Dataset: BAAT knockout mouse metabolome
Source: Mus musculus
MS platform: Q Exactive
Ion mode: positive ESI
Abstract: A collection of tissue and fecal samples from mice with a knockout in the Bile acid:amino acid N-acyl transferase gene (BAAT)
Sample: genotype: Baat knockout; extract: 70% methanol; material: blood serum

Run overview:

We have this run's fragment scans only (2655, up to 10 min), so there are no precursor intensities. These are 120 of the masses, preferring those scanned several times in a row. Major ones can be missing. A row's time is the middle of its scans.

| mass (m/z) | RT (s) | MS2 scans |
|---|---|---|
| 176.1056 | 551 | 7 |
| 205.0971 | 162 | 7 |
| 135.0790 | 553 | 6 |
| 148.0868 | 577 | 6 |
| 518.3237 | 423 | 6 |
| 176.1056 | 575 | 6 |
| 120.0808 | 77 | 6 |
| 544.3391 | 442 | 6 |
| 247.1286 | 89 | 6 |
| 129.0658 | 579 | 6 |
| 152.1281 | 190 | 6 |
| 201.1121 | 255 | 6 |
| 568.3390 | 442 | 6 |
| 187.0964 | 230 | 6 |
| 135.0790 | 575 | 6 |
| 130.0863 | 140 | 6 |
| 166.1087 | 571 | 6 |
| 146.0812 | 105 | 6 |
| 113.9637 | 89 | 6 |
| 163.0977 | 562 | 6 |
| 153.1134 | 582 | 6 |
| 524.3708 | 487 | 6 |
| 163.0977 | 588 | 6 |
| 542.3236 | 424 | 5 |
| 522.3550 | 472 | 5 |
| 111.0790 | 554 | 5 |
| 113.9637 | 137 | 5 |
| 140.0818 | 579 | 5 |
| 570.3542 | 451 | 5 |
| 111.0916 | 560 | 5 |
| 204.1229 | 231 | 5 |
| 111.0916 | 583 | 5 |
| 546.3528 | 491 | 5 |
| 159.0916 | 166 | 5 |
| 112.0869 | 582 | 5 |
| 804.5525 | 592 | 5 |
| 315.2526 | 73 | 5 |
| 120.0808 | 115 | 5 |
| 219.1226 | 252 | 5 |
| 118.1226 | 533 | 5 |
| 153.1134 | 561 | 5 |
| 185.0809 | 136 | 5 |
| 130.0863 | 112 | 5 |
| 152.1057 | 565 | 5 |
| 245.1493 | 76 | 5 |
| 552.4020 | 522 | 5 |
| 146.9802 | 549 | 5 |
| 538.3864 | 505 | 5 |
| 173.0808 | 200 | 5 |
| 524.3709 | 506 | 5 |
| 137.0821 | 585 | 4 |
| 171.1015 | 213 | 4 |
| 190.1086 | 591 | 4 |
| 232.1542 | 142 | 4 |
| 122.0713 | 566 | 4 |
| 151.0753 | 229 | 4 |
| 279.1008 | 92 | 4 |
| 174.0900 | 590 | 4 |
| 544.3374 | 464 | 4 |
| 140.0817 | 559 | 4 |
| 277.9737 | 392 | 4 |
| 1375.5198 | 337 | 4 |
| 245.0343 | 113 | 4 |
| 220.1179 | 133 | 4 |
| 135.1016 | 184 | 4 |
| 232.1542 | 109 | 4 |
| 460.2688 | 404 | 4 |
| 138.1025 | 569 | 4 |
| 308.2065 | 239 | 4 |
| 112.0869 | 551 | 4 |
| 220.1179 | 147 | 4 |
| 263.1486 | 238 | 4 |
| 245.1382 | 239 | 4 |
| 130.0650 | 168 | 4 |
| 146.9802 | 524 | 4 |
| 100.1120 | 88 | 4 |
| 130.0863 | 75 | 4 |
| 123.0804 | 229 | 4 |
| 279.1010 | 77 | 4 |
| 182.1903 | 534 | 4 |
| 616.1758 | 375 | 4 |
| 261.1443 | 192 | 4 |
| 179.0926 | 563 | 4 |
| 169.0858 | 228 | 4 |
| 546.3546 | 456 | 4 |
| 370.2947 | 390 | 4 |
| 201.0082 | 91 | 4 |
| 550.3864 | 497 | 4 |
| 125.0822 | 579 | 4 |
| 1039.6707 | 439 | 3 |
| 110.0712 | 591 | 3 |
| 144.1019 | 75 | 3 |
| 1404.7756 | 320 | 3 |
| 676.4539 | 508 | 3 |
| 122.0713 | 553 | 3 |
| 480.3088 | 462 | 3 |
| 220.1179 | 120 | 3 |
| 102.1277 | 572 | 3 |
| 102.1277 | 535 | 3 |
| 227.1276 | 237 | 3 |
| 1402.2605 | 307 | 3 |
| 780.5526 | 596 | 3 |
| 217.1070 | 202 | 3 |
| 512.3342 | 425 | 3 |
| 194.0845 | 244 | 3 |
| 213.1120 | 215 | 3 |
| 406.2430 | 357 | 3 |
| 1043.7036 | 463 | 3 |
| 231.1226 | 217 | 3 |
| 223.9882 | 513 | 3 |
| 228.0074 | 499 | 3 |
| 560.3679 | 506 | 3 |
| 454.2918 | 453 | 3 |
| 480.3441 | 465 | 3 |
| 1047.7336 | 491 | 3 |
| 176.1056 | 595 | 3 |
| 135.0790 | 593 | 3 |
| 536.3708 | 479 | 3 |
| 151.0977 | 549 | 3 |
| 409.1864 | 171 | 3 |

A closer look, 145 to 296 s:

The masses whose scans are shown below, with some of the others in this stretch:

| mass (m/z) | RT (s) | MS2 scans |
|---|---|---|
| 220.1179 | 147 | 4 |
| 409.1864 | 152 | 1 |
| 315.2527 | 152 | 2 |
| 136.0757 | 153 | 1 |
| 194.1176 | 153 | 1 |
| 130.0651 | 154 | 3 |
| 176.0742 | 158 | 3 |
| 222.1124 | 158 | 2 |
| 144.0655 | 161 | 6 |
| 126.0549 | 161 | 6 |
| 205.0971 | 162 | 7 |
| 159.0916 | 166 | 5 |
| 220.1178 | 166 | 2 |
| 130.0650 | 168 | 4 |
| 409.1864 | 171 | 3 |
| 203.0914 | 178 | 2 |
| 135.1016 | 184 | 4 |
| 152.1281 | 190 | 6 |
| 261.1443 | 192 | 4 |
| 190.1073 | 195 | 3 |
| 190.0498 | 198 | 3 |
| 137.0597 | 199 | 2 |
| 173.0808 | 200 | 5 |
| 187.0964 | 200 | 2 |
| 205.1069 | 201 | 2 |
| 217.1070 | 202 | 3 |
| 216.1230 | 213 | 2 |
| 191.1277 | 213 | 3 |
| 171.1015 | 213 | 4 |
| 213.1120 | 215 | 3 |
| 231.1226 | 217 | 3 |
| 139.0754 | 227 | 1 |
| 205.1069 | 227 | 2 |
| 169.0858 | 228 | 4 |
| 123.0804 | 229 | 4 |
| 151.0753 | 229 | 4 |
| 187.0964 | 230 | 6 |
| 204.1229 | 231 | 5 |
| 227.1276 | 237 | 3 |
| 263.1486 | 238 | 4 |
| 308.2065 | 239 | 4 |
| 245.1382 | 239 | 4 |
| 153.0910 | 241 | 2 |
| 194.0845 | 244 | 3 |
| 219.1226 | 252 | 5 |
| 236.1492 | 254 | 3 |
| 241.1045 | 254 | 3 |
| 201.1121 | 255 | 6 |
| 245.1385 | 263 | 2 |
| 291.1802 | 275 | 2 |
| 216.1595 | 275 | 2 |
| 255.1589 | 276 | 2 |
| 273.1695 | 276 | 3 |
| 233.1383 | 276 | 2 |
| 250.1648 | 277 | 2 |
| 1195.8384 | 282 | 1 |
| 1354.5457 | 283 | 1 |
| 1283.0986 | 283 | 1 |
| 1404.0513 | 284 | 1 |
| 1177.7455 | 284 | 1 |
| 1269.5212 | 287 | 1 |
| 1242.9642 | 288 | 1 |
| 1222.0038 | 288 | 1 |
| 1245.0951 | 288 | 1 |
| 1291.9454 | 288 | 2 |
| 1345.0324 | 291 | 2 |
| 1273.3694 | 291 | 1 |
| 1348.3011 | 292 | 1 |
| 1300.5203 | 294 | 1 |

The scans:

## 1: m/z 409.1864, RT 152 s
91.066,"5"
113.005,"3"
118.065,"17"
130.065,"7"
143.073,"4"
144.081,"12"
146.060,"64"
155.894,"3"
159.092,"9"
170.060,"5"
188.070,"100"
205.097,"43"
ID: Composition C22H25N4O4+; not identified further. Likely class: Indoles and derivatives.
Peak assignments: 205.097 C11H13N2O2+ | 188.070 C11H10NO2+ | 170.060 C11H8NO+ | 159.092 C10H11N2+ | 146.060 C9H8NO+ | 144.081 C10H10N+ | 130.065 C9H8N+ | 118.065 C8H8N+

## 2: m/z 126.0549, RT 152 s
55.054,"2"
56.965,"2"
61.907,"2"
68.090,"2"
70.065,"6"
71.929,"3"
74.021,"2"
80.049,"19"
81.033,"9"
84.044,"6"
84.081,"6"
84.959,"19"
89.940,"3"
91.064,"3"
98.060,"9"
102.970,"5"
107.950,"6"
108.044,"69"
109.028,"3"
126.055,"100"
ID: Likely formula C6H7NO2 ([M+H]+, ion C6H8NO2+).
Structure candidates for C6H7NO2 [M+H]+, most likely first: 4-aminobenzene-1,3-diol, Nc1ccc(O)cc1O 0.14 | 4-Aminocatechol, Nc1ccc(O)c(O)c1 0.12 | 3-aminobenzene-1,2-diol, Nc1cccc(O)c1O 0.07 | 2-aminobenzene-1,3-diol, Nc1c(O)cccc1O 0.05 | aminohydroquinone, Nc1cc(O)ccc1O 0.04 | not listed 0.58
Peak assignments: 126.055 C6H8NO2+ (precursor) | 108.044 C6H6NO+ (loss of H2O) | 98.060 C5H8NO+ (loss of CO) | 84.044 C4H6NO+ (loss of C2H2O) | 81.033 C5H5O+ (loss of CH3NO) | 80.049 C5H6N+ (loss of CH2O2) | 70.065 C4H8N+ (loss of C2O2)

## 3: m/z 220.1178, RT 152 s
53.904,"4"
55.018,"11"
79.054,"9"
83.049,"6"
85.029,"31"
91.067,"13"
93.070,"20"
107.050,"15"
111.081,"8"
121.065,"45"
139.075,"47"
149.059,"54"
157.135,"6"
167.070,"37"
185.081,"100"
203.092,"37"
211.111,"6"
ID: Likely formula C9H14O5 ([M+NH4]+, ion C9H18NO5+).
Peak assignments: 203.092 C9H15O5+ (loss of NH3) | 185.081 C9H13O4+ (loss of H2O + NH3) | 167.070 C9H11O3+ (loss of 2 H2O + NH3) | 149.059 C9H9O2+ | 139.075 C8H11O2+ | 121.065 C8H9O+ | 111.081 C7H11O+ | 107.050 C7H7O+ | 93.070 C7H9+ | 85.029 C4H5O2+ | 83.049 C5H7O+ | 79.054 C6H7+ | 55.018 C3H3O+

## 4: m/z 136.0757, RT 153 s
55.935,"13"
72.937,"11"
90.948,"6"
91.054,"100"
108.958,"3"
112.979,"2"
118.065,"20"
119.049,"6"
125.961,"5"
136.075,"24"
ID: Composition C8H10NO+; not identified further.
Peak assignments: 136.075 C8H10NO+ (precursor) | 119.049 C8H7O+ (loss of NH3) | 118.065 C8H8N+ (loss of H2O) | 91.054 C7H7+ (loss of CH3NO)

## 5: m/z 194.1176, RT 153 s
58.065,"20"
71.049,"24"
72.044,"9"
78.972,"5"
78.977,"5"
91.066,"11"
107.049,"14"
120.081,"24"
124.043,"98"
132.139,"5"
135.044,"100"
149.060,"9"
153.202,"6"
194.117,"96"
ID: Composition C11H16NO2+; not identified further.
Peak assignments: 194.117 C11H16NO2+ (precursor) | 149.060 C9H9O2+ (loss of C2H7N) | 135.044 C8H7O2+ (loss of C3H9N) | 120.081 C8H10N+ (loss of C3H6O2) | 107.049 C7H7O+ (loss of C4H9NO) | 72.044 C3H6NO+ | 71.049 C4H7O+ | 58.065 C3H8N+

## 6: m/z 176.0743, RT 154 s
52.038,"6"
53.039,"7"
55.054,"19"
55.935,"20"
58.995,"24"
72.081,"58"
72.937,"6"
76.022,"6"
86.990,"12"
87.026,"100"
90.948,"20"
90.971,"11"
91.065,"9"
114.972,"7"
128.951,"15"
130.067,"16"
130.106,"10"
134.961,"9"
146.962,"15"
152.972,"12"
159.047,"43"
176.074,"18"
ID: Likely formula C7H13NO2S ([M+H]+, ion C7H14NO2S+).
Structure candidates for C7H13NO2S [M+H]+, most likely first: 2-propyl-1,3-thiazolidine-4-carboxylic acid, CCCC1NC(C(=O)O)CS1 0.10 | 2-propan-2-yl-1,3-thiazolidine-4-carboxylic acid, CC(C)C1NC(C(=O)O)CS1 0.07 | not listed 0.83
Peak assignments: 176.074 C7H14NO2S+ (precursor) | 159.047 C7H11O2S+ (loss of NH3) | 87.026 C4H7S+ (loss of C3H7NO2) | 86.990 C3H3OS+ (loss of C4H11NO) | 76.022 C2H6NS+ | 72.081 C4H10N+ | 58.995 C2H3S+ | 55.054 C4H7+ | 53.039 C4H5+

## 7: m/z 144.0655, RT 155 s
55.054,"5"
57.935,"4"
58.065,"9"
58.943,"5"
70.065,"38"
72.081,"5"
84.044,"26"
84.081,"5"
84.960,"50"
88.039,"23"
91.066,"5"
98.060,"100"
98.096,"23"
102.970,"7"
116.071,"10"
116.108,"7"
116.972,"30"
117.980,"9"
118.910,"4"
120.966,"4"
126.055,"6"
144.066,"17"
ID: Composition C6H10NO3+; not identified further. Likely class: Carboxylic acids and derivatives.
Peak assignments: 144.066 C6H10NO3+ (precursor) | 126.055 C6H8NO2+ (loss of H2O) | 116.071 C5H10NO2+ (loss of CO) | 98.060 C5H8NO+ (loss of CH2O2) | 88.039 C3H6NO2+ (loss of C3H4O) | 84.044 C4H6NO+ (loss of C2H4O2) | 72.081 C4H10N+ (loss of C2O3) | 70.065 C4H8N+ (loss of C2H2O3) | 58.065 C3H8N+ (loss of C3H2O3) | 55.054 C4H7+ (loss of C2H3NO3)

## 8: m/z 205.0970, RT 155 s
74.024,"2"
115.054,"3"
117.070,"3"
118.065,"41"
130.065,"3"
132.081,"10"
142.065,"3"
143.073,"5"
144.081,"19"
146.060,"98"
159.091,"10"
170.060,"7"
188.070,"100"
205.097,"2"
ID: [M+H]+ of Tryptophan (C11H12N2O2); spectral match. NC(Cc1c[nH]c2ccccc12)C(=O)O.
Peak assignments: 205.097 C11H13N2O2+ (precursor) | 188.070 C11H10NO2+ (loss of NH3) | 170.060 C11H8NO+ (loss of H2O + NH3) | 159.091 C10H11N2+ tryptophan immonium | 146.060 C9H8NO+ (loss of C2H5NO) | 144.081 C10H10N+ (loss of CH3NO2) | 142.065 C10H8N+ (loss of CH5NO2) | 132.081 C9H10N+ from *Cc1c[nH]c2ccccc12 | 130.065 C9H8N+ indolylmethyl (quinolinium) | 118.065 C8H8N+ from *c1c[nH]c2ccccc12 | 117.070 C9H9+ (loss of C2H4N2O2) | 115.054 C9H7+ (loss of C2H6N2O2) | 74.024 C2H4NO2+

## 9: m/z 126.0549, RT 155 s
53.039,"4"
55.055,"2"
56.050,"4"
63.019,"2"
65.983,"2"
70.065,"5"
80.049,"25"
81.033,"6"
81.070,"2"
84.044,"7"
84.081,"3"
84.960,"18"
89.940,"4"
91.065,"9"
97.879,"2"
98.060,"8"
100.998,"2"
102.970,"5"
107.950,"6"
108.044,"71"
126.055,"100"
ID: Likely formula C6H7NO2 ([M+H]+, ion C6H8NO2+).
Structure candidates for C6H7NO2 [M+H]+, most likely first: 4-Aminocatechol, Nc1ccc(O)c(O)c1 0.13 | 3-aminobenzene-1,2-diol, Nc1cccc(O)c1O 0.03 | 4-aminobenzene-1,3-diol, Nc1ccc(O)cc1O 0.03 | not listed 0.81
Peak assignments: 126.055 C6H8NO2+ (precursor) | 108.044 C6H6NO+ (loss of H2O) | 98.060 C5H8NO+ (loss of CO) | 84.044 C4H6NO+ (loss of C2H2O) | 81.033 C5H5O+ (loss of CH3NO) | 80.049 C5H6N+ (loss of CH2O2) | 70.065 C4H8N+ (loss of C2O2) | 56.050 C3H6N+ (loss of C3H2O2) | 53.039 C4H5+ (loss of C2H3NO2)

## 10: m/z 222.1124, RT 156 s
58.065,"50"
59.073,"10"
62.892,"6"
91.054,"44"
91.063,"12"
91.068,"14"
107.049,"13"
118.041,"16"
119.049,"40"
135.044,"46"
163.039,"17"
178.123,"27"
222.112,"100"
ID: Composition C12H16NO3+; not identified further.
Peak assignments: 222.112 C12H16NO3+ (precursor) | 178.123 C11H16NO+ (loss of CO2) | 163.039 C9H7O3+ (loss of C3H9N) | 135.044 C8H7O2+ (loss of C4H9NO) | 119.049 C8H7O+ | 118.041 C8H6O+• | 107.049 C7H7O+ | 91.054 C7H7+ | 58.065 C3H8N+

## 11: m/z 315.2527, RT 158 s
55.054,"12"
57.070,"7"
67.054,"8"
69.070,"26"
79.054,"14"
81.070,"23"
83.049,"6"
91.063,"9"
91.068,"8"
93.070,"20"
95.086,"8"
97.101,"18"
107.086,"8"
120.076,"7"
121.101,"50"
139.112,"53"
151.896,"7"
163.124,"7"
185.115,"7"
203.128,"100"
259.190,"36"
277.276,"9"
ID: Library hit: Dibutyl sebacate; C18H34O4; [M+H]+; CCCCOC(=O)CCCCCCCCC(=O)OCCCC.
Peak assignments: 259.190 C14H27O4+ from *OC(=O)CCCCCCCCC(=O)OCCCC | 203.128 C10H19O4+ | 139.112 C9H15O+ | 121.101 C9H13+ | 107.086 C8H11+ | 97.101 C7H13+ | 95.086 C7H11+ | 93.070 C7H9+ | 83.049 C5H7O+ | 81.070 C6H9+ | 79.054 C6H7+ | 69.070 C5H9+ | 67.054 C5H7+ | 57.070 C4H9+ from *CCCC | 55.054 C4H7+

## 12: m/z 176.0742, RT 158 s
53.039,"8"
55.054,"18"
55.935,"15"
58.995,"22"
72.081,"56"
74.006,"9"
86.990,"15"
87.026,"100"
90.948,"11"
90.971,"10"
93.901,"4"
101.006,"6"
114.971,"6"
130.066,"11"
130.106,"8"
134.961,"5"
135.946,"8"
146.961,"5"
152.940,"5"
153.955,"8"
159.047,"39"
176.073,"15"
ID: Likely formula C7H13NO2S ([M+H]+, ion C7H14NO2S+). Likely class: Carboxylic acids and derivatives.
Structure candidates for C7H13NO2S [M+H]+, most likely first: 2-propyl-1,3-thiazolidine-4-carboxylic acid, CCCC1NC(C(=O)O)CS1 0.10 | 2-propan-2-yl-1,3-thiazolidine-4-carboxylic acid, CC(C)C1NC(C(=O)O)CS1 0.07 | not listed 0.83
Peak assignments: 176.073 C7H14NO2S+ (precursor) | 159.047 C7H11O2S+ (loss of NH3) | 101.006 C4H5OS+ (loss of C3H9NO) | 87.026 C4H7S+ (loss of C3H7NO2) | 86.990 C3H3OS+ (loss of C4H11NO) | 74.006 C2H4NS+ | 72.081 C4H10N+ | 58.995 C2H3S+ | 55.054 C4H7+ | 53.039 C4H5+

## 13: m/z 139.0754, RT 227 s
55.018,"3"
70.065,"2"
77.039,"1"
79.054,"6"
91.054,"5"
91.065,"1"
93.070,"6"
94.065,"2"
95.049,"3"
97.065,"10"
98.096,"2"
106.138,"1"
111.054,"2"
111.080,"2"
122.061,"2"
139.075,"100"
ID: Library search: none. Formula: undetermined. Precursor loses CO to 111.080, C2H2O to 97.065, CH2O2 to 93.070, C2H4O2 to 79.054. Small ions: 111.080 C7H11O+, 97.065 C6H9O+, 95.049 C6H7O+, 94.065 C6H8N+, 93.070 C7H9+, 91.054 C7H7+, 79.054 C6H7+, 77.039 C6H5+, 70.065 C4H8N+, 55.018 C3H3O+.

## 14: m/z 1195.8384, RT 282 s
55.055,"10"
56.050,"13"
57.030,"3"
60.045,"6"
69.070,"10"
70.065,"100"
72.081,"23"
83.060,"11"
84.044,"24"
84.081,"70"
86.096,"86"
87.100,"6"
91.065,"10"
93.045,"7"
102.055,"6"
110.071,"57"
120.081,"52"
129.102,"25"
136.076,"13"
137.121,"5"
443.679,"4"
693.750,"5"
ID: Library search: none. Formula: undetermined. Small ions: 136.076 C8H10NO+, 129.102 C6H13N2O+, 120.081 C8H10N+, 110.071 C5H8N3+, 102.055 C4H8NO2+, 93.045 C5H5N2+, 86.096 C5H12N+, 84.081 C5H10N+, 84.044 C4H6NO+, 83.060 C4H7N2+, 72.081 C4H10N+, 70.065 C4H8N+, 69.070 C5H9+, 60.045 C2H6NO+, 56.050 C3H6N+, 55.055 C4H7+.

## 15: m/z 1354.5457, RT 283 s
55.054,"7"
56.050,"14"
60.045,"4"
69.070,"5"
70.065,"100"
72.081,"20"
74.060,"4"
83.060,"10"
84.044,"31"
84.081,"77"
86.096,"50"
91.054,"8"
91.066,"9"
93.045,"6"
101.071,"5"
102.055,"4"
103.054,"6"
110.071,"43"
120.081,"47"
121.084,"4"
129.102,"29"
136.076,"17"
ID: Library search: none. Formula: undetermined. Small ions: 136.076 C8H10NO+, 129.102 C6H13N2O+, 120.081 C8H10N+, 110.071 C5H8N3+, 103.054 C8H7+, 101.071 C4H9N2O+, 93.045 C5H5N2+, 91.054 C7H7+, 86.096 C5H12N+, 84.081 C5H10N+, 84.044 C4H6NO+, 83.060 C4H7N2+, 72.081 C4H10N+, 70.065 C4H8N+, 69.070 C5H9+, 56.050 C3H6N+, 55.054 C4H7+.

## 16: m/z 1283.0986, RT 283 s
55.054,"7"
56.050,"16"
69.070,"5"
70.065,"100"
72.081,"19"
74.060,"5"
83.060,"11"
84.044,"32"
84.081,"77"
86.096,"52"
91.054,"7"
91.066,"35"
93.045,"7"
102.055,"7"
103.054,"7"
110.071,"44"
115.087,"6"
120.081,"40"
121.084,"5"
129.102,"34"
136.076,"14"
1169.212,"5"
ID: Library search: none. Formula: undetermined. Small ions: 136.076 C8H10NO+, 129.102 C6H13N2O+, 120.081 C8H10N+, 115.087 C5H11N2O+, 110.071 C5H8N3+, 103.054 C8H7+, 102.055 C4H8NO2+, 93.045 C5H5N2+, 91.054 C7H7+, 86.096 C5H12N+, 84.081 C5H10N+, 84.044 C4H6NO+, 83.060 C4H7N2+, 74.060 C3H8NO+, 72.081 C4H10N+, 70.065 C4H8N+, 69.070 C5H9+, 56.050 C3H6N+, 55.054 C4H7+.

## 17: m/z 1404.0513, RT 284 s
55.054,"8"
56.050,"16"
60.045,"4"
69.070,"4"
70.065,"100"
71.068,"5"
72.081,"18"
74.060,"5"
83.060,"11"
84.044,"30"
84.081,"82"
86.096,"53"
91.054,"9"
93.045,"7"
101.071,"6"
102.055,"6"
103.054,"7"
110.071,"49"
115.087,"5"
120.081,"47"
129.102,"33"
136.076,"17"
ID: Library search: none. Formula: undetermined. Small ions: 136.076 C8H10NO+, 129.102 C6H13N2O+, 120.081 C8H10N+, 115.087 C5H11N2O+, 110.071 C5H8N3+, 103.054 C8H7+, 102.055 C4H8NO2+, 101.071 C4H9N2O+, 93.045 C5H5N2+, 91.054 C7H7+, 86.096 C5H12N+, 84.081 C5H10N+, 84.044 C4H6NO+, 83.060 C4H7N2+, 74.060 C3H8NO+, 72.081 C4H10N+, 70.065 C4H8N+, 56.050 C3H6N+, 55.054 C4H7+.

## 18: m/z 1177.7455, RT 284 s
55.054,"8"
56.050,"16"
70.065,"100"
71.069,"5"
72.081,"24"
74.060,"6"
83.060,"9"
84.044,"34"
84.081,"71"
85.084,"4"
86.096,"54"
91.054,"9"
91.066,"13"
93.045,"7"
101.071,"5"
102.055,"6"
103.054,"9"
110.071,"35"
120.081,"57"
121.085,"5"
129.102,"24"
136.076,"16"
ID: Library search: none. Formula: undetermined. Small ions: 136.076 C8H10NO+, 129.102 C6H13N2O+, 120.081 C8H10N+, 110.071 C5H8N3+, 103.054 C8H7+, 102.055 C4H8NO2+, 93.045 C5H5N2+, 91.054 C7H7+, 86.096 C5H12N+, 84.081 C5H10N+, 84.044 C4H6NO+, 83.060 C4H7N2+, 74.060 C3H8NO+, 72.081 C4H10N+, 70.065 C4H8N+, 56.050 C3H6N+, 55.054 C4H7+.

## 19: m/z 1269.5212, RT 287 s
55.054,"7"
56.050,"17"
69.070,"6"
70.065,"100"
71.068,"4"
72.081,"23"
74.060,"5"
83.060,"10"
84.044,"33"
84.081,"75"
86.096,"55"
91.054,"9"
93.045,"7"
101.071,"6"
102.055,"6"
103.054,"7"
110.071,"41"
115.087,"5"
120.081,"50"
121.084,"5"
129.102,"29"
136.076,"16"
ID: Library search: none. Formula: undetermined. Small ions: 136.076 C8H10NO+, 129.102 C6H13N2O+, 120.081 C8H10N+, 110.071 C5H8N3+, 103.054 C8H7+, 102.055 C4H8NO2+, 101.071 C4H9N2O+, 93.045 C5H5N2+, 91.054 C7H7+, 86.096 C5H12N+, 84.081 C5H10N+, 84.044 C4H6NO+, 83.060 C4H7N2+, 74.060 C3H8NO+, 72.081 C4H10N+, 70.065 C4H8N+, 69.070 C5H9+, 56.050 C3H6N+, 55.054 C4H7+.

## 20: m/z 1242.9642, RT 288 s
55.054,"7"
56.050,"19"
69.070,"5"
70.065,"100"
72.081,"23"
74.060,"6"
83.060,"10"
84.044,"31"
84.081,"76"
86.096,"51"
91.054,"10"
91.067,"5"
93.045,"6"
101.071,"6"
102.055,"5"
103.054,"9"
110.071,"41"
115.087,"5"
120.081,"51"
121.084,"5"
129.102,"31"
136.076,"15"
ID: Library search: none. Formula: undetermined. Small ions: 136.076 C8H10NO+, 129.102 C6H13N2O+, 120.081 C8H10N+, 115.087 C5H11N2O+, 110.071 C5H8N3+, 103.054 C8H7+, 102.055 C4H8NO2+, 101.071 C4H9N2O+, 93.045 C5H5N2+, 91.054 C7H7+, 86.096 C5H12N+, 84.081 C5H10N+, 84.044 C4H6NO+, 83.060 C4H7N2+, 74.060 C3H8NO+, 72.081 C4H10N+, 70.065 C4H8N+, 69.070 C5H9+, 56.050 C3H6N+, 55.054 C4H7+.

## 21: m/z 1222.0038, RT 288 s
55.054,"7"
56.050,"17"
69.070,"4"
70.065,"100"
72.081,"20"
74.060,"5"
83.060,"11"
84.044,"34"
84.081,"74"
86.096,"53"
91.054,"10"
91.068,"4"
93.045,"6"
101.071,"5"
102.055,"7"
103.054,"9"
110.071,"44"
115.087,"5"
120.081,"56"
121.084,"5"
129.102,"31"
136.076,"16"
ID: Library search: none. Formula: undetermined. Small ions: 136.076 C8H10NO+, 129.102 C6H13N2O+, 120.081 C8H10N+, 110.071 C5H8N3+, 103.054 C8H7+, 102.055 C4H8NO2+, 101.071 C4H9N2O+, 93.045 C5H5N2+, 91.054 C7H7+, 86.096 C5H12N+, 84.081 C5H10N+, 84.044 C4H6NO+, 83.060 C4H7N2+, 72.081 C4H10N+, 70.065 C4H8N+, 56.050 C3H6N+, 55.054 C4H7+.

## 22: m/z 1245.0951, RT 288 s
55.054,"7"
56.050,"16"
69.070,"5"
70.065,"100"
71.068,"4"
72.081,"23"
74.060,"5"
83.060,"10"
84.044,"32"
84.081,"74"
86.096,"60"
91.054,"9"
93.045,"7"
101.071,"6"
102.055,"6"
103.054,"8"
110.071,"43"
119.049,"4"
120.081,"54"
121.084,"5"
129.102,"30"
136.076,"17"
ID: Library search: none. Formula: undetermined. Small ions: 136.076 C8H10NO+, 129.102 C6H13N2O+, 120.081 C8H10N+, 110.071 C5H8N3+, 103.054 C8H7+, 102.055 C4H8NO2+, 101.071 C4H9N2O+, 93.045 C5H5N2+, 91.054 C7H7+, 86.096 C5H12N+, 84.081 C5H10N+, 84.044 C4H6NO+, 83.060 C4H7N2+, 72.081 C4H10N+, 70.065 C4H8N+, 69.070 C5H9+, 56.050 C3H6N+, 55.054 C4H7+.

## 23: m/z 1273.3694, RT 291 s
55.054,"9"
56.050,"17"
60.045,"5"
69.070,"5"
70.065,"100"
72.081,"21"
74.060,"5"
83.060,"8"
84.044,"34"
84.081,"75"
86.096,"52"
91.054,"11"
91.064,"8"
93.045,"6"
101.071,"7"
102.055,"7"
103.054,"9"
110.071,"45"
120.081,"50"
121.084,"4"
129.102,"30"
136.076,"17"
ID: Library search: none. Formula: undetermined. Small ions: 136.076 C8H10NO+, 129.102 C6H13N2O+, 120.081 C8H10N+, 110.071 C5H8N3+, 103.054 C8H7+, 102.055 C4H8NO2+, 101.071 C4H9N2O+, 93.045 C5H5N2+, 91.054 C7H7+, 86.096 C5H12N+, 84.081 C5H10N+, 84.044 C4H6NO+, 83.060 C4H7N2+, 74.060 C3H8NO+, 72.081 C4H10N+, 70.065 C4H8N+, 69.070 C5H9+, 56.050 C3H6N+, 55.054 C4H7+.

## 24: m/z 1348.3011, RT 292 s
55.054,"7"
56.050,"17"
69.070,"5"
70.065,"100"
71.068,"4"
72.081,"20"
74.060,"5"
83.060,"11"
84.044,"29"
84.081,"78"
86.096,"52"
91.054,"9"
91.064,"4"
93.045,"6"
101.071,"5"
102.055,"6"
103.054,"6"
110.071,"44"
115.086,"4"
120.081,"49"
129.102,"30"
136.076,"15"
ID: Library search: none. Formula: undetermined. Small ions: 136.076 C8H10NO+, 129.102 C6H13N2O+, 120.081 C8H10N+, 110.071 C5H8N3+, 103.054 C8H7+, 102.055 C4H8NO2+, 101.071 C4H9N2O+, 93.045 C5H5N2+, 91.054 C7H7+, 86.096 C5H12N+, 84.081 C5H10N+, 84.044 C4H6NO+, 83.060 C4H7N2+, 74.060 C3H8NO+, 72.081 C4H10N+, 70.065 C4H8N+, 69.070 C5H9+, 56.050 C3H6N+, 55.054 C4H7+.

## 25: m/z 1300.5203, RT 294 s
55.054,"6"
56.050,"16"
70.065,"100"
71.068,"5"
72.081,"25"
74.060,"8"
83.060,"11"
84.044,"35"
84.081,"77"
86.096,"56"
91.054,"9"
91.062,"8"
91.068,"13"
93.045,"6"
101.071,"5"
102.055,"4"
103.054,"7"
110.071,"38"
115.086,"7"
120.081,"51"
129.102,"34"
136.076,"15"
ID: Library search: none. Formula: undetermined. Small ions: 136.076 C8H10NO+, 129.102 C6H13N2O+, 120.081 C8H10N+, 115.086 C5H11N2O+, 110.071 C5H8N3+, 103.054 C8H7+, 101.071 C4H9N2O+, 93.045 C5H5N2+, 91.054 C7H7+, 86.096 C5H12N+, 84.081 C5H10N+, 84.044 C4H6NO+, 83.060 C4H7N2+, 74.060 C3H8NO+, 72.081 C4H10N+, 70.065 C4H8N+, 56.050 C3H6N+, 55.054 C4H7+.

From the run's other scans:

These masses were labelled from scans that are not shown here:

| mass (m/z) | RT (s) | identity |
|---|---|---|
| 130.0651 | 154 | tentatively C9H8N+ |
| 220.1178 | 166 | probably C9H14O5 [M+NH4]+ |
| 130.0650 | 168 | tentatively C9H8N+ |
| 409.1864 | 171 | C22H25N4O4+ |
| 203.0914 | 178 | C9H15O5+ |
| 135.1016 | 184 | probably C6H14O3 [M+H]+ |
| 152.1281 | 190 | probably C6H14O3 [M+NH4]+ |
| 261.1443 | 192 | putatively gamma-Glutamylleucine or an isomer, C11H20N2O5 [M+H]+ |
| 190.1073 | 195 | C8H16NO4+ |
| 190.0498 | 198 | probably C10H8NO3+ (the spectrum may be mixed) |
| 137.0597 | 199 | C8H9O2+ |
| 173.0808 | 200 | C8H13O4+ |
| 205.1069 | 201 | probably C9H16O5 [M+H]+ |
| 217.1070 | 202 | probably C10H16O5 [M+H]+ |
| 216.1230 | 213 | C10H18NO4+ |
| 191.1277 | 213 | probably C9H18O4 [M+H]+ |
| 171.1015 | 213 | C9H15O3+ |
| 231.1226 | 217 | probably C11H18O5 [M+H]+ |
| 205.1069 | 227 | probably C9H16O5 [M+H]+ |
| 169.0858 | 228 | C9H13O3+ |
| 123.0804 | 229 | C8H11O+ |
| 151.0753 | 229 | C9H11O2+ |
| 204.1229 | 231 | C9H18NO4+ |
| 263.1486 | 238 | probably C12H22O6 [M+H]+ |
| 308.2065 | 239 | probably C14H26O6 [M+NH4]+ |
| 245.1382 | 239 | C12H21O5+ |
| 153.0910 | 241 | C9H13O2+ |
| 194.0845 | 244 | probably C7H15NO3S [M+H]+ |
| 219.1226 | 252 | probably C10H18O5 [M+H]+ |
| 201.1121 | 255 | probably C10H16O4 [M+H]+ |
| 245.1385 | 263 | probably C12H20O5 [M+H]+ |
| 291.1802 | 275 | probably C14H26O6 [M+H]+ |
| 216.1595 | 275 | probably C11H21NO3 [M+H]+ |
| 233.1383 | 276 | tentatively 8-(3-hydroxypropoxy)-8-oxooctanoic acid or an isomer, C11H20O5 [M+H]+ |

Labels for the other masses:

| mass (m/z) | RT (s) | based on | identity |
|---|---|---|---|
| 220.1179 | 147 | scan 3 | probably C9H14O5 [M+NH4]+ |
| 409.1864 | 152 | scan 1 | C22H25N4O4+ |
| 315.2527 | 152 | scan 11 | putatively Dibutyl sebacate, C18H34O4 [M+H]+, usually a lab contaminant |
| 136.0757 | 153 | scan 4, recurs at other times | C8H10NO+ (perhaps background, or a peak's tail) |
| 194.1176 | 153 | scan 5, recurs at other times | C11H16NO2+ (perhaps background, or a peak's tail) |
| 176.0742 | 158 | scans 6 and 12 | probably C7H13NO2S [M+H]+ |
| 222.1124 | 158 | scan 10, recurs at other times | C12H16NO3+ (perhaps background, or a peak's tail) |
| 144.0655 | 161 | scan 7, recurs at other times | C6H10NO3+ (perhaps background, or a peak's tail) |
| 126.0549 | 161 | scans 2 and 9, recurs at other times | probably C6H7NO2 [M+H]+ (perhaps background, or a peak's tail) |
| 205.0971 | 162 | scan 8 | putatively Tryptophan, C11H12N2O2 [M+H]+ |
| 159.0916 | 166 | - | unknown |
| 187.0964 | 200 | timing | probably [M+H-H2O]+ of the molecule that gives 205.1069 (C9H16O5) |
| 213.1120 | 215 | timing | probably [M+H-H2O]+ of the molecule that gives 231.1226 (C11H18O5) |
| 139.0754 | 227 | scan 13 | unknown |
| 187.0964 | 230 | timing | probably [M+H-H2O]+ of the molecule that gives 205.1069 (C9H16O5) |
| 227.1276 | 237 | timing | probably [M+H-2H2O]+ of the molecule that gives 263.1486 (C12H22O6) |
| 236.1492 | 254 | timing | probably [M+NH4]+ of the molecule that gives 219.1226 (C10H18O5) |
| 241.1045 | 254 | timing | probably [M+Na]+ of the molecule that gives 219.1226 (C10H18O5) |
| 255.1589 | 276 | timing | probably [M+H-2H2O]+ of the molecule that gives 291.1802 (C14H26O6) |
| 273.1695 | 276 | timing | probably [M+H-H2O]+ of the molecule that gives 291.1802 (C14H26O6) |
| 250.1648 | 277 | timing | probably [M+NH4]+ of the molecule that gives 233.1383 (tentatively 8-(3-hydroxypropoxy)-8-oxooctanoic acid or an isomer) |
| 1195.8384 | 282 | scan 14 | unknown |
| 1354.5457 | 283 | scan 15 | unknown |
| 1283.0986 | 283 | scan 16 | unknown |
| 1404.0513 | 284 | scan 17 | unknown |
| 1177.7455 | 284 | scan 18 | unknown |
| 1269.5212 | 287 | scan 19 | unknown |
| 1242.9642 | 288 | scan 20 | unknown |
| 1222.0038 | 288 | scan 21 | unknown |
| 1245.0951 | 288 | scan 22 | unknown |
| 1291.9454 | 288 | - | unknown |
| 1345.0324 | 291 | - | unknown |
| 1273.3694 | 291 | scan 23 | unknown |
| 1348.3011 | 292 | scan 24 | unknown |
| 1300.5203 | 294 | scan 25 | unknown |

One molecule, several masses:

- At 201 s, 2 masses probably come from one molecule, C9H16O5: 205.1069 [M+H]+ and 187.0964 [M+H-H2O]+.
- At 217 s, 2 masses probably come from one molecule, C11H18O5: 231.1226 [M+H]+ and 213.1120 [M+H-H2O]+.
- At 227 s, 2 masses probably come from one molecule, C9H16O5: 205.1069 [M+H]+ and 187.0964 [M+H-H2O]+.
- At 238 s, 2 masses probably come from one molecule, C12H22O6: 263.1486 [M+H]+ and 227.1276 [M+H-2H2O]+.
- At 252 s, 3 masses probably come from one molecule, C10H18O5: 219.1226 [M+H]+, 241.1045 [M+Na]+ and 236.1492 [M+NH4]+.
- At 275 s, 3 masses probably come from one molecule, C14H26O6: 291.1802 [M+H]+, 273.1695 [M+H-H2O]+ and 255.1589 [M+H-2H2O]+.
- At 276 s, 2 masses probably come from one molecule, tentatively 8-(3-hydroxypropoxy)-8-oxooctanoic acid or an isomer (C11H20O5): 233.1383 [M+H]+ and 250.1648 [M+NH4]+.